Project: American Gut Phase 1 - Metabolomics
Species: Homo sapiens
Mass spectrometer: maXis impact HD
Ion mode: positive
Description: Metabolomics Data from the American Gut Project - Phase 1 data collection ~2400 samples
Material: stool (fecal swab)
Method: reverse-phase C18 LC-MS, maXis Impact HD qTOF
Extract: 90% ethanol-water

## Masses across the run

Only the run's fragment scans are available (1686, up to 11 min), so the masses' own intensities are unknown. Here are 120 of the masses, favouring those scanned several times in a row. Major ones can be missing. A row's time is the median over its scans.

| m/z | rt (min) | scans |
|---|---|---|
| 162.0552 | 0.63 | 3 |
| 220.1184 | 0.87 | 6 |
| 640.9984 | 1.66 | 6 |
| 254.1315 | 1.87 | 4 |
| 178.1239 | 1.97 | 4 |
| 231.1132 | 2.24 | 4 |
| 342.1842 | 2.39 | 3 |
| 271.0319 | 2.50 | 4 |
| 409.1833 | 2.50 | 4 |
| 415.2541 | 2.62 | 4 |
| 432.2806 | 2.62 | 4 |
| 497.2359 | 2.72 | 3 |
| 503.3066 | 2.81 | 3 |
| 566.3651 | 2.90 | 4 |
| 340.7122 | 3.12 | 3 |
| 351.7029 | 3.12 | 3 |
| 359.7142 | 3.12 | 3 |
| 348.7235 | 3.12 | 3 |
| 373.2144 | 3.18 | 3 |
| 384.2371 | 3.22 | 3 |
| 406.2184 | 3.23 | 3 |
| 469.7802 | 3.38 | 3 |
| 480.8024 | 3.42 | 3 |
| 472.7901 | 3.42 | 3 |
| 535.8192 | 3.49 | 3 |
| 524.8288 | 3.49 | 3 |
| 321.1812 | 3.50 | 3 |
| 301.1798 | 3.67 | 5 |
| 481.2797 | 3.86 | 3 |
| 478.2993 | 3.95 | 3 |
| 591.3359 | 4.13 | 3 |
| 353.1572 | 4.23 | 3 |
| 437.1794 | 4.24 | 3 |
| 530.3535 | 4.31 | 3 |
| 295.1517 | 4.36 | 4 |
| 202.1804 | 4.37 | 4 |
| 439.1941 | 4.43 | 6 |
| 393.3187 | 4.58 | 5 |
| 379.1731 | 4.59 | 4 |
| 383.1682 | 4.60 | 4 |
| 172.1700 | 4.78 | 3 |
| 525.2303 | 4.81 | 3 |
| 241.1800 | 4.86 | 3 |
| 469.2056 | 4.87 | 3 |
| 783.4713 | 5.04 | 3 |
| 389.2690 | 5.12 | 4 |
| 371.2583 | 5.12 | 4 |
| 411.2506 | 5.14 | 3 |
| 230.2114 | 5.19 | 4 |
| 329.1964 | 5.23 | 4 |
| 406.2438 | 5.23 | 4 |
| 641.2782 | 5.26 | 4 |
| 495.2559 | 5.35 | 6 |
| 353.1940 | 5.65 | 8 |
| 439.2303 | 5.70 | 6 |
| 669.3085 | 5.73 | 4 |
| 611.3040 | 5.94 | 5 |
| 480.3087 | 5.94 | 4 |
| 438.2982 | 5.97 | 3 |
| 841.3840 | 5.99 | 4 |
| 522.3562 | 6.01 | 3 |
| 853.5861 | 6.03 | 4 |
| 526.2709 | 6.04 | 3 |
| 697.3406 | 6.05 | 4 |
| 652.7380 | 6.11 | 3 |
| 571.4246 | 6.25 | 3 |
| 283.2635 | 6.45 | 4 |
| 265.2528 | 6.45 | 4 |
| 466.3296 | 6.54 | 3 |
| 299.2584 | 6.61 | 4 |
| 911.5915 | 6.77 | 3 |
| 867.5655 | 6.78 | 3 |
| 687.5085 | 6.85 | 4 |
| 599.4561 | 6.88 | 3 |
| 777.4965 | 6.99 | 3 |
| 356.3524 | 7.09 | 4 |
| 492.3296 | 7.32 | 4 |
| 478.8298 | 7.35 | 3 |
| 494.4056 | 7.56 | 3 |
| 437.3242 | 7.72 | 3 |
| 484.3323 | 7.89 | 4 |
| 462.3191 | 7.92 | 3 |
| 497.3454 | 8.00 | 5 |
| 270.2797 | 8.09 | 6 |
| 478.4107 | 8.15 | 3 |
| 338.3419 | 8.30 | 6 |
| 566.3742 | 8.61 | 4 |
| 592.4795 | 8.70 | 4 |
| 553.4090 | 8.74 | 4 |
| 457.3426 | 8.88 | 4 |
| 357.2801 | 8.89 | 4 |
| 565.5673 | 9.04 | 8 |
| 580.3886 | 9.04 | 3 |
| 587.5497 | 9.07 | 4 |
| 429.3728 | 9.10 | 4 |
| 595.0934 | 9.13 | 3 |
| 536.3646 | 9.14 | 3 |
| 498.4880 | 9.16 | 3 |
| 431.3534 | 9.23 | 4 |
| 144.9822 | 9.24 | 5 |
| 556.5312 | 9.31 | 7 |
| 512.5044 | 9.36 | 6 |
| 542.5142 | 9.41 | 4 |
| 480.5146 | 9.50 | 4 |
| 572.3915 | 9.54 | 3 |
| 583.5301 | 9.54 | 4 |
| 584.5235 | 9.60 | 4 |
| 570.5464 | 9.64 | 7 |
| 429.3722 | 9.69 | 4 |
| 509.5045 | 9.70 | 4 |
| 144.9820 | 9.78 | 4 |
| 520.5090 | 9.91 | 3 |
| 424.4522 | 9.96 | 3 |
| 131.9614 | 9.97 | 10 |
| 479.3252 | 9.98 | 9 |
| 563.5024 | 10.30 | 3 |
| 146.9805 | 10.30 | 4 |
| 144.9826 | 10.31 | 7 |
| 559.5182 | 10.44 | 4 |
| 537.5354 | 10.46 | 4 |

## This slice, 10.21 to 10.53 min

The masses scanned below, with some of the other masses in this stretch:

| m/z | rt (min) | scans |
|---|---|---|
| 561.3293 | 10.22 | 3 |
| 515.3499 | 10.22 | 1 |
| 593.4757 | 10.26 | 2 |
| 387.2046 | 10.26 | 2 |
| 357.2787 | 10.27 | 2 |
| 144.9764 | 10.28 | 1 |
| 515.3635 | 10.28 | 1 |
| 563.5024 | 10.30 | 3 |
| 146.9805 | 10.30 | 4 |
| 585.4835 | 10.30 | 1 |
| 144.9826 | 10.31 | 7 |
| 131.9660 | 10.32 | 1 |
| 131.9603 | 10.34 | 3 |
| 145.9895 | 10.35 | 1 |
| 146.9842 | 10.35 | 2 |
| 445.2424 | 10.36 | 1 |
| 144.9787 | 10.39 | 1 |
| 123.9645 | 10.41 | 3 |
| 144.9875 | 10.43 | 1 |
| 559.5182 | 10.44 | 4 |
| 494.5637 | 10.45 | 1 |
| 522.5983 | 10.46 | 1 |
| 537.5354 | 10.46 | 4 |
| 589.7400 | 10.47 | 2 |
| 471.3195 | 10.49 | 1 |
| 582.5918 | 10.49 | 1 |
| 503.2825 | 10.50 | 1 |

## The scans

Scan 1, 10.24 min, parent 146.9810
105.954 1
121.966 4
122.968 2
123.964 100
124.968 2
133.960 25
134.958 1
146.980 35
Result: Likely inorganic or metal-containing ion.

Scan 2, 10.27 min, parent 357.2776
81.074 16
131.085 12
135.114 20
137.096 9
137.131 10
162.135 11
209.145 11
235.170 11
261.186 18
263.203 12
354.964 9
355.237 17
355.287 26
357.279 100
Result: Ion formula probably C24H37O2+. This scan alone may not settle the call.

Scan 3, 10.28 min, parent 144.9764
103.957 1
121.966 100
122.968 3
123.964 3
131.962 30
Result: Likely inorganic or metal-containing ion.

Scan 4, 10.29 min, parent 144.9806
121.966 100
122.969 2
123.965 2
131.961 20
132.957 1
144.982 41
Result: Likely inorganic or metal-containing ion.

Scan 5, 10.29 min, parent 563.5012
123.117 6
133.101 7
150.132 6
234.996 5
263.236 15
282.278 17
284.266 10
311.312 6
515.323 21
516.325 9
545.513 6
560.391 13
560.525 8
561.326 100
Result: Ion formula C36H67O4+; adduct and structure open. This scan alone may not settle the call. Some main peaks are unassigned, so the spectrum may be mixed.

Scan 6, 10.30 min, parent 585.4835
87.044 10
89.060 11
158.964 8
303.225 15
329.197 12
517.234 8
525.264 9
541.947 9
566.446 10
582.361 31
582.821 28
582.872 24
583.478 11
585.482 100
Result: By mass alone: 89.060 C4H9O2+, 87.044 C4H7O2+.

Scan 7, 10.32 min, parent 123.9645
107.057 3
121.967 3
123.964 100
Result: Likely inorganic or metal-containing ion. This scan alone may not settle the call.

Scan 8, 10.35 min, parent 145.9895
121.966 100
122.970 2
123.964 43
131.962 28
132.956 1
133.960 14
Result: Likely inorganic or metal-containing ion.

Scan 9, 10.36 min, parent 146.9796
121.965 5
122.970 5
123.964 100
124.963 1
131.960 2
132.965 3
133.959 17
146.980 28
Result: Likely inorganic or metal-containing ion.

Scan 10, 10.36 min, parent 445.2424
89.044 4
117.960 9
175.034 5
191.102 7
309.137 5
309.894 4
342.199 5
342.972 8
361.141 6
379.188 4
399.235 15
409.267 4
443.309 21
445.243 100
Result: Mass differences fit HCl to 409.267, CH2O2 to 399.235.

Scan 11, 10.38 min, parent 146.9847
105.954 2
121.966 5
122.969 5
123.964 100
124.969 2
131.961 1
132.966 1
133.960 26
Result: Likely inorganic or metal-containing ion.

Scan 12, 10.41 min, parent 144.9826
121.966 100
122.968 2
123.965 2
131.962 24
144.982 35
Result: Likely inorganic or metal-containing ion.

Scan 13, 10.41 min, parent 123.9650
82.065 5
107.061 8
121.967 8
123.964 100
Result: Likely inorganic or metal-containing ion. This scan alone may not settle the call.

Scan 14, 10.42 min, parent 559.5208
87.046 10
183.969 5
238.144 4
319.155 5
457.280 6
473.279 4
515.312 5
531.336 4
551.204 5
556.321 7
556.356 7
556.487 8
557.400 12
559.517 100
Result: Ion formula probably C34H68N2NaO2+. This ion alone may not settle the call.

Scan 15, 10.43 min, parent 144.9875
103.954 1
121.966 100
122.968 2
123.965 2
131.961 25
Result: Likely inorganic or metal-containing ion.

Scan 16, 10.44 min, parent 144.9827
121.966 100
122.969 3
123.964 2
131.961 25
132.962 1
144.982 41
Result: Likely inorganic or metal-containing ion.

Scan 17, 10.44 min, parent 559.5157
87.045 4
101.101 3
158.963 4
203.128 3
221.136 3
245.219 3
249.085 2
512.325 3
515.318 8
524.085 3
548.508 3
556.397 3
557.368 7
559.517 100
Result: Ion formula probably C34H68N2NaO2+. This ion alone may not settle the call.

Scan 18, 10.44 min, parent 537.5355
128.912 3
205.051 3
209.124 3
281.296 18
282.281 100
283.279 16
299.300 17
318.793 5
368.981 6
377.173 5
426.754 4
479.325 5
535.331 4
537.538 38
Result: Ion formula C34H69N2O2+; adduct and structure open. This scan alone may not settle the call.

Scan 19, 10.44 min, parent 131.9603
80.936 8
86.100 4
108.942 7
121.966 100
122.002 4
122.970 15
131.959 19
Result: Likely inorganic or metal-containing ion.

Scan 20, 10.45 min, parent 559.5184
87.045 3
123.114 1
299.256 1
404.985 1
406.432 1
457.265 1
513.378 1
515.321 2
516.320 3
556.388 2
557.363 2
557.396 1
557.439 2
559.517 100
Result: Ion formula C34H68N2NaO2+; adduct and structure open. This ion alone may not settle the call.

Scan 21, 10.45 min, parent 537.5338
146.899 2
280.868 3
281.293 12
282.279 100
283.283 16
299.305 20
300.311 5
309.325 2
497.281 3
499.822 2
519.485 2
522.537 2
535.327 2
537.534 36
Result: [M+H]+ of C34H68N2O2; a weak lead is N-[2-(hexadecanoylamino)ethyl]hexadecanamide, CCCCCCCCCCCCCCCC(=O)NCCNC(=O)CCCCCCCCCCCCCCC or something close to it. Likely class: Fatty Acyls.
Peak formulas, by exact mass: 537.534 precursor | 299.305 C18H39N2O+ | 282.279 C18H36NO+ | 281.293 C18H37N2+

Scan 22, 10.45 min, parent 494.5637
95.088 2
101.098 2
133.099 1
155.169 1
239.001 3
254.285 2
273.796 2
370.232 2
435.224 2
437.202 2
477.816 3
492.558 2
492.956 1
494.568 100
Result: Ion formula probably C34H72N+. This scan alone may not settle the call.

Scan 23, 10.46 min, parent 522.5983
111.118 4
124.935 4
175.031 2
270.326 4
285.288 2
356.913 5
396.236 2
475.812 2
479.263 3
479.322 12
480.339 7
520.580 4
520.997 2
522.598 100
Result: Ion formula probably C36H76N+. This scan alone may not settle the call.

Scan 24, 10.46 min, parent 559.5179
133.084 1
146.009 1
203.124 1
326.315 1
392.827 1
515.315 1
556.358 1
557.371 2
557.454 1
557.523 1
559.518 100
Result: Appears at about the same time as scan 21, and the two masses fit one molecule, C34H68N2O2, as [M+H]+ there and [M+Na]+ here. That would make the ion C34H68N2NaO2+.

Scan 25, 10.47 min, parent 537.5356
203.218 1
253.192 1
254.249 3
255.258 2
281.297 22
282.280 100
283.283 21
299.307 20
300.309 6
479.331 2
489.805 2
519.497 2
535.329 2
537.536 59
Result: Likely formula C34H68N2O2 ([M+H]+, ion C34H69N2O2+). This scan alone may not settle the call.
Ranked candidates for C34H68N2O2 [M+H]+: N-[2-(hexadecanoylamino)ethyl]hexadecanamide, CCCCCCCCCCCCCCCC(=O)NCCNC(=O)CCCCCCCCCCCCCCC, p=0.45 | other, p=0.55
Peak formulas, by exact mass: 537.536 precursor | 299.307 C18H39N2O+ | 282.280 C18H36NO+

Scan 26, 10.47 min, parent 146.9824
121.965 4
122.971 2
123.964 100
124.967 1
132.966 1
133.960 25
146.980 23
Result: Likely inorganic or metal-containing ion.

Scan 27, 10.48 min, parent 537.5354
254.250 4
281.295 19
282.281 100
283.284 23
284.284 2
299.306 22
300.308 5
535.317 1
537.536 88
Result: Ion formula C34H69N2O2+; adduct and structure open. This scan alone may not settle the call.

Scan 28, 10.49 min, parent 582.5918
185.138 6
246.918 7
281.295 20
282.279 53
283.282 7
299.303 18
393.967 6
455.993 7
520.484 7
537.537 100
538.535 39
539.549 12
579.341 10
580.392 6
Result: [M+NH4]+ of C36H72N2O2; a weak lead is N-[2-(hexadecanoylamino)ethyl]octadecanamide, CCCCCCCCCCCCCCCCCC(=O)NCCNC(=O)CCCCCCCCCCCCCCC or something close to it. This scan alone may not settle the call.
Peak formulas, by exact mass: 539.549 C34H71N2O2+ (loss of C2H5N) | 537.537 C34H69N2O2+ (loss of C2H7N) | 282.279 C18H36NO+ | 281.295 C18H37N2+

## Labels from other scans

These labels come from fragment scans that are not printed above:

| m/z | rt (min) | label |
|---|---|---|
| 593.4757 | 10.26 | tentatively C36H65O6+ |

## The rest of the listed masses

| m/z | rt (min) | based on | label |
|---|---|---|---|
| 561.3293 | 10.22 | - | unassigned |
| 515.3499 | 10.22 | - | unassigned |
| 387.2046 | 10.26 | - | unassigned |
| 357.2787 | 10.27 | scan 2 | tentatively C24H37O2+ |
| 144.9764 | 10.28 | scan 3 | probably an inorganic or metal-containing ion |
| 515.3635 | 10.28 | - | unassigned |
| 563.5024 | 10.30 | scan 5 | probably C36H67O4+ (the spectrum may be mixed) |
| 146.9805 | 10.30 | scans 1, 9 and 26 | probably an inorganic or metal-containing ion |
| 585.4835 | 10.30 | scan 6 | unassigned |
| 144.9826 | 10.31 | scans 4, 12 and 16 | probably an inorganic or metal-containing ion |
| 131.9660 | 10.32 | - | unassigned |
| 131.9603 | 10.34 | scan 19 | probably an inorganic or metal-containing ion |
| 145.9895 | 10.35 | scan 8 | probably an inorganic or metal-containing ion |
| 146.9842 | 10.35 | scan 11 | probably an inorganic or metal-containing ion |
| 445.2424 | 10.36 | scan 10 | unassigned |
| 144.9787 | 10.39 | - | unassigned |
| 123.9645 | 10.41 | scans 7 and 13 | probably an inorganic or metal-containing ion |
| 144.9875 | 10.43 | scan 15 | probably an inorganic or metal-containing ion |
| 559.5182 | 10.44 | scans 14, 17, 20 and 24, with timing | probably [M+Na]+ of the molecule that gives 537.5354 (tentatively N-[2-(hexadecanoylamino)ethyl]hexadecanamide or an isomer), usually a lab contaminant |
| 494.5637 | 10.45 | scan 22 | tentatively C34H72N+ |
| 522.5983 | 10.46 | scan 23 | tentatively C36H76N+ |
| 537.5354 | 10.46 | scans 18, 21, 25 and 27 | tentatively N-[2-(hexadecanoylamino)ethyl]hexadecanamide or an isomer, C34H68N2O2 [M+H]+, usually a lab contaminant |
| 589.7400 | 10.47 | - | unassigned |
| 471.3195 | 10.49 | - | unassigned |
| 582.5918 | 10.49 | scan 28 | tentatively N-[2-(hexadecanoylamino)ethyl]octadecanamide or an isomer, C36H72N2O2 [M+NH4]+, usually a lab contaminant |
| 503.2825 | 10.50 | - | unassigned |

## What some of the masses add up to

- At 10.46 min, 2 masses probably come from one molecule, tentatively N-[2-(hexadecanoylamino)ethyl]hexadecanamide or an isomer (C34H68N2O2), usually a lab contaminant: 537.5354 [M+H]+ and 559.5182 [M+Na]+.